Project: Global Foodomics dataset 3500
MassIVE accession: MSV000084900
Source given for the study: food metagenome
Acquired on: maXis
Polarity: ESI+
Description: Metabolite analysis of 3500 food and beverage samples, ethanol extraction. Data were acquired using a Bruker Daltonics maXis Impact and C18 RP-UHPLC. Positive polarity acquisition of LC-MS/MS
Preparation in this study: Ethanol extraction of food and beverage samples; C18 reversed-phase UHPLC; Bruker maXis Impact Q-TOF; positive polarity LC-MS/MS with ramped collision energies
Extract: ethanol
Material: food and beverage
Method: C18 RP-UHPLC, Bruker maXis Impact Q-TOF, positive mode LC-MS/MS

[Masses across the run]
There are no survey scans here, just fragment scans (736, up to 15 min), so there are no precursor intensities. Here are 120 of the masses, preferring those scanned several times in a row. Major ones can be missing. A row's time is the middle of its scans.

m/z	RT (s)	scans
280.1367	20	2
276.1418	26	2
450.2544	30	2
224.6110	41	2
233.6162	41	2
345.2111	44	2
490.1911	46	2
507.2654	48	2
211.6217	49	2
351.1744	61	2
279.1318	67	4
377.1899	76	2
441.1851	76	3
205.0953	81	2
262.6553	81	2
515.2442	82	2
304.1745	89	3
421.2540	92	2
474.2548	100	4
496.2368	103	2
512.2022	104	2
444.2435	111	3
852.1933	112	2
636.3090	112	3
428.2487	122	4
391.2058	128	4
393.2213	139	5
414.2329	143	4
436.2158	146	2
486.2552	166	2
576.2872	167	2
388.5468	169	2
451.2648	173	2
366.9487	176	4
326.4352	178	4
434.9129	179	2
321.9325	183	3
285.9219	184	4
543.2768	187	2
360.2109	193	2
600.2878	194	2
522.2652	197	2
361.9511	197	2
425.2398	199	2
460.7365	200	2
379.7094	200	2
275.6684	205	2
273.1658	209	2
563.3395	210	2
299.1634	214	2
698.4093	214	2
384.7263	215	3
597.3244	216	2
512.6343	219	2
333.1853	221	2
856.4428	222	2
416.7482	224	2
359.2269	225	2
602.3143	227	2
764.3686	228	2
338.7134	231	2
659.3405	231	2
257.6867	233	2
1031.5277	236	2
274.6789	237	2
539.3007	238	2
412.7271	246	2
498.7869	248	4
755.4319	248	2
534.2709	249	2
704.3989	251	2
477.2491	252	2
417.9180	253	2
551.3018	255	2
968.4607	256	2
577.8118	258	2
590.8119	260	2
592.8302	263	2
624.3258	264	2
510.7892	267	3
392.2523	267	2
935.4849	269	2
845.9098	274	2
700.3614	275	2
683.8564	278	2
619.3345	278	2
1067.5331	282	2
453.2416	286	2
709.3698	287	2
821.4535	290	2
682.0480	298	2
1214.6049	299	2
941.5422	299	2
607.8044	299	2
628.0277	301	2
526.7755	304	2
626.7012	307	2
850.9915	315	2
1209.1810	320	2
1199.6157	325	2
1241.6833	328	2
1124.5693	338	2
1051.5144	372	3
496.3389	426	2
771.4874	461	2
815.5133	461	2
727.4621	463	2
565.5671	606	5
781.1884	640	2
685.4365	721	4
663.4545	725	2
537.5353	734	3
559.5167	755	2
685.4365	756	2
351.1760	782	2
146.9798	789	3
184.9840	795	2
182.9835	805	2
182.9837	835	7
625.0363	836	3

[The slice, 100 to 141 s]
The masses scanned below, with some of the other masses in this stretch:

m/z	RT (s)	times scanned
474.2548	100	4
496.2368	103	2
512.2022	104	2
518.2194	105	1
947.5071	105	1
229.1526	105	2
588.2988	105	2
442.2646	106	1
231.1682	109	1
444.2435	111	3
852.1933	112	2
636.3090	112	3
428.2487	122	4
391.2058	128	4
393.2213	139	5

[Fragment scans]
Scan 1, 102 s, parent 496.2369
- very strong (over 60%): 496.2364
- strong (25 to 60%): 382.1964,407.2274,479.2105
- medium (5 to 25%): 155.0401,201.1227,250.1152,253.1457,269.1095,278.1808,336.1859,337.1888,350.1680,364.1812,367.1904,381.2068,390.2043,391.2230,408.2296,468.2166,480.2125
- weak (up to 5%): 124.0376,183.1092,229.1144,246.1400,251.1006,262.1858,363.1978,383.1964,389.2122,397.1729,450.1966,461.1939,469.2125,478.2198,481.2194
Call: C20H35N5NaO8+; most likely C20H35N5O8 as [M+Na]+. No structure assigned. (p = 0.95).
Peaks:
  124.0376 C4H7NNaO2+
  262.1858 C10H24N5O3+
  278.1808 C10H24N5O4+
  367.1904 C18H27N2O6+
  381.2068 C19H29N2O6+
  383.1964 C17H27N4O6+
  390.2043 C18H29N3NaO5+
  450.1966 C18H29N5NaO7+ loss of C2H6O
  479.2105 C20H32N4NaO8+ loss of NH3
  496.2364 C20H35N5NaO8+ precursor

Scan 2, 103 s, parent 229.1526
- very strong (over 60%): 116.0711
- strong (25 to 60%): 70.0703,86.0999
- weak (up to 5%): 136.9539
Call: Best ion formula, uncertain: C11H21N2O3+. (p = 0.68). Likely class: Carboxylic acids and derivatives.
Peaks:
  116.0711 C5H10NO2+
Candidates for C11H20N2O3 [M+H]+, with the chance of each:
  H-Ile-Pro-OH, CCC(C)C(N)C(=O)N1CCCC1C(=O)O 0.25
  Leucylproline, CC(C)CC(N)C(=O)N1CCCC1C(=O)O 0.06
  other 0.69

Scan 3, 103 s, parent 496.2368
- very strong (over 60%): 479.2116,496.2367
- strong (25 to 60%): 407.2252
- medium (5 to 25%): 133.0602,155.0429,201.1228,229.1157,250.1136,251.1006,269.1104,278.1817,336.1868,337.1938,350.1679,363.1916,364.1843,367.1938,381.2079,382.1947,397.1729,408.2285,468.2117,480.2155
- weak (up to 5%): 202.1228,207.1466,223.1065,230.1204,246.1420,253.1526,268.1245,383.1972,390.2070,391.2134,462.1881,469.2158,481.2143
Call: C20H35N5NaO8+; most likely C20H35N5O8 as [M+Na]+. No structure assigned. This scan alone may not settle the call. (p = 0.91).
Peaks:
  133.0602 C4H9N2O3+
  246.1420 C8H21N3NaO4+
  337.1938 C14H29N2O7+
  367.1938 C15H28N4NaO5+
  381.2079 C16H30N4NaO5+
  390.2070 C16H33NNaO8+
  391.2134 C14H32N4NaO7+
  468.2117 C18H31N5NaO8+ loss of C2H4
  479.2116 C20H32N4NaO8+ loss of NH3
  496.2367 C20H35N5NaO8+ precursor

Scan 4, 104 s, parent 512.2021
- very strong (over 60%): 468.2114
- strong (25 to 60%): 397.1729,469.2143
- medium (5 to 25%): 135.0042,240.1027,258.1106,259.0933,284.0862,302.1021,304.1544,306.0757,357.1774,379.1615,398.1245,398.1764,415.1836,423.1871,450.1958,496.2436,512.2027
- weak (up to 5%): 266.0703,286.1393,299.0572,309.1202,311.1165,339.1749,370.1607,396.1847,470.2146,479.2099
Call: Ranked ion formulas (unconfirmed): C19H34N3O13+ 0.08.

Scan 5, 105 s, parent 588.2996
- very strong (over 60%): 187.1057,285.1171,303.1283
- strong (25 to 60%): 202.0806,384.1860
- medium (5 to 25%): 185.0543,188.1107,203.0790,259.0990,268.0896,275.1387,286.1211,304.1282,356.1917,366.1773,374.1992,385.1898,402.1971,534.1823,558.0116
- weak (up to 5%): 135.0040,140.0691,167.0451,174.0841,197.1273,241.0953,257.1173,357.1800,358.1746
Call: C24H42N7O10+; most likely C24H41N7O10 as [M+H]+. No structure assigned. (p = 0.94). Likely class: Carboxylic acids and derivatives.
Peaks:
  167.0451 C7H7N2O3+
  203.0790 C6H11N4O4+

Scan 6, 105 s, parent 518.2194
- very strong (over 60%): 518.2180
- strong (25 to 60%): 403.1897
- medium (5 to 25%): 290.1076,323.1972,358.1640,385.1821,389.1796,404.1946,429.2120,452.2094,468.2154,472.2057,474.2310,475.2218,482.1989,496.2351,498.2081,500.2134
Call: Comes out with scan 1, and the two masses fit one molecule, C20H35N5O8, as [M+Na]+ there and [M+2Na-H]+ here. Going by this scan only: Neutral losses: H2O to 500.2134, HNCO to 475.2218, CO2 to 474.2310, C5H7NO3 to 389.1796.

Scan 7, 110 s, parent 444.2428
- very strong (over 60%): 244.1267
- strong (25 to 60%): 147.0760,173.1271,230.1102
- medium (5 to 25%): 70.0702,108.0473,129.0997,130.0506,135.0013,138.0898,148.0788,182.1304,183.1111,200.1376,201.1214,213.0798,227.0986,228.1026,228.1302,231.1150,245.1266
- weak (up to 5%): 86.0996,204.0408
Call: C19H34N5O7+; most likely C19H33N5O7 as [M+H]+. No structure assigned. (p = 0.92).
Peaks:
  130.0506 C5H8NO3+
  147.0760 C5H11N2O3+
  200.1376 C9H18N3O2+
  204.0408 C9H6N3O3+
  227.0986 C5H15N4O6+
  228.1302 C5H18N5O5+
  244.1267 C5H18N5O6+
  245.1266 C9H17N4O4+
Candidates for C19H33N5O7 [M+H]+, with the chance of each:
  CCC(C)C(NC(=O)C(N)CO)C(=O)N1CCCC1C(=O)NC(CCC(N)=O)C(=O)O (in silico) 0.09
  CC(C)CC(NC(=O)C(N)CO)C(=O)N1CCCC1C(=O)NC(CCC(N)=O)C(=O)O (in silico) 0.06
  other 0.85

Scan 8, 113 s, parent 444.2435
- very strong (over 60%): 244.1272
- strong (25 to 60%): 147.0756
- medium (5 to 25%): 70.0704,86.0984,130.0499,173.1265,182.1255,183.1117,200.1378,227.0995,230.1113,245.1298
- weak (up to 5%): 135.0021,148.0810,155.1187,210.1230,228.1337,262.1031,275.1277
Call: C19H34N5O7+; most likely C19H33N5O7 as [M+H]+. No structure assigned. (p = 0.97).
Peaks:
  86.0984 C5H12N+
  130.0499 C5H8NO3+
  147.0756 C5H11N2O3+
  200.1378 C9H18N3O2+
  210.1230 C10H16N3O2+
  227.0995 C5H15N4O6+
Candidates for C19H33N5O7 [M+H]+, with the chance of each:
  CCC(C)C(NC(=O)C(N)CO)C(=O)N1CCCC1C(=O)NC(CCC(N)=O)C(=O)O (in silico) 0.13
  CC(C)CC(NC(=O)C(N)CO)C(=O)N1CCCC1C(=O)NC(CCC(N)=O)C(=O)O (in silico) 0.06
  other 0.81

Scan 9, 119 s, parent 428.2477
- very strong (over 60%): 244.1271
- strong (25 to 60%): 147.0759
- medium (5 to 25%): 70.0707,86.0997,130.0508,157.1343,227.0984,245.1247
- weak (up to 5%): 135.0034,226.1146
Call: C19H34N5O6+; most likely C19H33N5O6 as [M+H]+. No structure assigned. (p = 0.97). Likely class: Polypeptides.
Peaks:
  130.0508 C5H8NO3+
  135.0034 C2H3N2O5+
  147.0759 C5H11N2O3+
  157.1343 C8H17N2O+
  227.0984 C5H15N4O6+
  245.1247 C9H17N4O4+
Candidates for C19H33N5O6 [M+H]+, with the chance of each:
  CCC(C)C(NC(=O)C(C)N)C(=O)N1CCCC1C(=O)NC(CCC(N)=O)C(=O)O (in silico) 0.14
  CC(C)CC(NC(=O)C(C)N)C(=O)N1CCCC1C(=O)NC(CCC(N)=O)C(=O)O (in silico) 0.09
  other 0.77

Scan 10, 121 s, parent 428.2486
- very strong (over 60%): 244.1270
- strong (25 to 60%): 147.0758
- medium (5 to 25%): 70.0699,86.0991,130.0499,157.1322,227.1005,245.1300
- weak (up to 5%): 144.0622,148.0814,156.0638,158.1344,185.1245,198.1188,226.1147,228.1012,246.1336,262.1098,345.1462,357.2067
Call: C19H34N5O6+; most likely C19H33N5O6 as [M+H]+. No structure assigned. (p = 0.98). Likely class: Polypeptides.
Peaks:
  130.0499 C5H8NO3+
  147.0758 C5H11N2O3+
Candidates for C19H33N5O6 [M+H]+, with the chance of each:
  CCC(C)C(NC(=O)C(C)N)C(=O)N1CCCC1C(=O)NC(CCC(N)=O)C(=O)O (in silico) 0.10
  CC(C)CC(NC(=O)C(C)N)C(=O)N1CCCC1C(=O)NC(CCC(N)=O)C(=O)O (in silico) 0.07
  other 0.83

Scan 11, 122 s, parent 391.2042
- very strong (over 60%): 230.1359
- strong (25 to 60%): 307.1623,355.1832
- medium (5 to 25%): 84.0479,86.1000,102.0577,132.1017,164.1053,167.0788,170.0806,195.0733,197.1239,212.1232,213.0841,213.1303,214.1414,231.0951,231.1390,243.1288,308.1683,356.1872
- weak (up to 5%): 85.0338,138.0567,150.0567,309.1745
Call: C17H31N2O8+; most likely C17H30N2O8 as [M+H]+. No structure assigned.

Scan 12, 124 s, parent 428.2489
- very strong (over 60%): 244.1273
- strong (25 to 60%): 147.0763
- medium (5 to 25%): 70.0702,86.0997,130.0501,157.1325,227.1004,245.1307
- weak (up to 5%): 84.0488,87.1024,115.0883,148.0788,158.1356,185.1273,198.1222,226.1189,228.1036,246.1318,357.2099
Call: C19H34N5O6+; most likely C19H33N5O6 as [M+H]+. No structure assigned. (p = 0.98). Likely class: Polypeptides.
Peaks:
  130.0501 C5H8NO3+
  147.0763 C5H11N2O3+
Candidates for C19H33N5O6 [M+H]+, with the chance of each:
  CCC(C)C(NC(=O)C(C)N)C(=O)N1CCCC1C(=O)NC(CCC(N)=O)C(=O)O (in silico) 0.14
  CC(C)CC(NC(=O)C(C)N)C(=O)N1CCCC1C(=O)NC(CCC(N)=O)C(=O)O (in silico) 0.09
  other 0.77

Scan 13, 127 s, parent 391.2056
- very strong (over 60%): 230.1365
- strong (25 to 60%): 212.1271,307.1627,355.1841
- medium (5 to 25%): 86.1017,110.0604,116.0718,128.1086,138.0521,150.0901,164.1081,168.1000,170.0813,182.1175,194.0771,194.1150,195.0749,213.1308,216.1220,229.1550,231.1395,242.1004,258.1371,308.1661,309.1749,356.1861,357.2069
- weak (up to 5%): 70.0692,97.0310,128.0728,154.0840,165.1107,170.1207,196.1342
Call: C17H31N2O8+; most likely C17H30N2O8 as [M+H]+. No structure assigned. (p = 0.92).
Peaks:
  110.0604 C6H8NO+
  116.0718 C5H10NO2+
  128.1086 C7H14NO+
  150.0901 C9H12NO+
  164.1081 C10H14NO+
  170.0813 C8H12NO3+
  182.1175 C10H16NO2+
  195.0749 C9H11N2O3+
  196.1342 C11H18NO2+
  212.1271 C11H18NO3+
  216.1220 C10H18NO4+
  229.1550 C11H21N2O3+
  230.1365 C11H20NO4+
  355.1841 C17H27N2O6+ loss of 2 H2O
Candidates for C17H30N2O8 [M+H]+, with the chance of each:
  CC(C)CC(NCC(=O)C(O)C(O)C(O)CO)C(=O)N1CCCC1C(=O)O (in silico) 0.17
  CCC(C)C(NCC(=O)C(O)C(O)C(O)CO)C(=O)N1CCCC1C(=O)O (in silico) 0.03
  other 0.80

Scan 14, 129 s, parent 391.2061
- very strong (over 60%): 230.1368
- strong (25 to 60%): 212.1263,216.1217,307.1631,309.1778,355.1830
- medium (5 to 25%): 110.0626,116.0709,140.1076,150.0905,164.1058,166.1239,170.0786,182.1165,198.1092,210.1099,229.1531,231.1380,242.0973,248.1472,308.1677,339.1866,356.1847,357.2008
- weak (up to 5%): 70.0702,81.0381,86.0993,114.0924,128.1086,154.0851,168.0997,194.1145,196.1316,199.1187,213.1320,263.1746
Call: C17H31N2O8+; most likely C17H30N2O8 as [M+H]+. No structure assigned. (p = 0.90). Likely class: Carboxylic acids and derivatives.
Peaks:
  116.0709 C5H10NO2+
  140.1076 C8H14NO+
  150.0905 C9H12NO+
  164.1058 C10H14NO+
  166.1239 C10H16NO+
  182.1165 C10H16NO2+
  212.1263 C11H18NO3+
  216.1217 C10H18NO4+
  229.1531 C11H21N2O3+
  230.1368 C11H20NO4+
  248.1472 C11H22NO5+
  355.1830 C17H27N2O6+ loss of 2 H2O
Candidates for C17H30N2O8 [M+H]+, with the chance of each:
  CC(C)CC(NCC(=O)C(O)C(O)C(O)CO)C(=O)N1CCCC1C(=O)O (in silico) 0.17
  CCC(C)C(NCC(=O)C(O)C(O)C(O)CO)C(=O)N1CCCC1C(=O)O (in silico) 0.03
  other 0.80

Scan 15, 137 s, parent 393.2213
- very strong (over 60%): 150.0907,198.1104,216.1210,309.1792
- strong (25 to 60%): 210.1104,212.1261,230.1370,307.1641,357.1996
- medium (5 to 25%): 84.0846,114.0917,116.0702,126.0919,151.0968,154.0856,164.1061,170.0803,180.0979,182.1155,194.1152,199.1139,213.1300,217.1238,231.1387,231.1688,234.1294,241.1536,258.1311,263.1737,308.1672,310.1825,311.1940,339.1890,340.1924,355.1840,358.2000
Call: C17H33N2O8+; most likely C17H32N2O8 as [M+H]+. No structure assigned. (p = 0.97). Likely class: Carboxylic acids and derivatives.
Peaks:
  114.0917 C6H12NO+
  116.0702 C5H10NO2+
  126.0919 C7H12NO+
  150.0907 C9H12NO+
  154.0856 C8H12NO2+
  164.1061 C10H14NO+
  170.0803 C8H12NO3+
  212.1261 C11H18NO3+
  216.1210 C10H18NO4+
  230.1370 C11H20NO4+
  231.1688 C11H23N2O3+
  241.1536 C12H21N2O3+
  258.1311 C12H20NO5+
  307.1641 C16H23N2O4+
  357.1996 C17H29N2O6+ loss of 2 H2O

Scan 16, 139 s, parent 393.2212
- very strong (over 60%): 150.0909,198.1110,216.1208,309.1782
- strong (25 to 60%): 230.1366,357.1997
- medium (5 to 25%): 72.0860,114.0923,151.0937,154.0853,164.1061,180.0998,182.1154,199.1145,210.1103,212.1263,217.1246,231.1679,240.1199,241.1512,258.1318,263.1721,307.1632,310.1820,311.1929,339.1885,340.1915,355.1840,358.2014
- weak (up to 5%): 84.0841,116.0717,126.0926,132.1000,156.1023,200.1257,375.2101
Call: C17H33N2O8+; most likely C17H32N2O8 as [M+H]+. No structure assigned. (p = 0.98). Likely class: Carboxylic acids and derivatives.
Peaks:
  114.0923 C6H12NO+
  116.0717 C5H10NO2+
  126.0926 C7H12NO+
  150.0909 C9H12NO+
  154.0853 C8H12NO2+
  164.1061 C10H14NO+
  198.1110 C10H16NO3+
  212.1263 C11H18NO3+
  230.1366 C11H20NO4+
  258.1318 C12H20NO5+
  357.1997 C17H29N2O6+ loss of 2 H2O

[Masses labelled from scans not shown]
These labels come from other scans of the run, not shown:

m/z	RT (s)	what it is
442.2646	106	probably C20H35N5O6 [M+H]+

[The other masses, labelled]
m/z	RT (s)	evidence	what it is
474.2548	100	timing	probably [M+H]+ of the molecule that gives 496.2368 (C20H35N5O8)
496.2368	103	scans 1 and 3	probably C20H35N5O8 [M+Na]+
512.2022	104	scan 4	unlabelled
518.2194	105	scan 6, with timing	probably [M+2Na-H]+ of the molecule that gives 496.2368 (C20H35N5O8)
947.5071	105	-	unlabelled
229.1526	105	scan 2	tentatively C11H21N2O3+
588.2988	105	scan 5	probably C24H41N7O10 [M+H]+
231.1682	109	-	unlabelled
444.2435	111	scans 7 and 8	probably C19H33N5O7 [M+H]+
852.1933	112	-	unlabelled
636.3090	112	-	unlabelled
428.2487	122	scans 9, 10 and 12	probably C19H33N5O6 [M+H]+
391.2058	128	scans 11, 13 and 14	probably C17H30N2O8 [M+H]+
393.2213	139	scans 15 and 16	probably C17H32N2O8 [M+H]+

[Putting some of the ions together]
- At 103 s, 3 masses probably come from one molecule, C20H35N5O8: 496.2368 [M+Na]+, 474.2548 [M+H]+ and 518.2194 [M+2Na-H]+.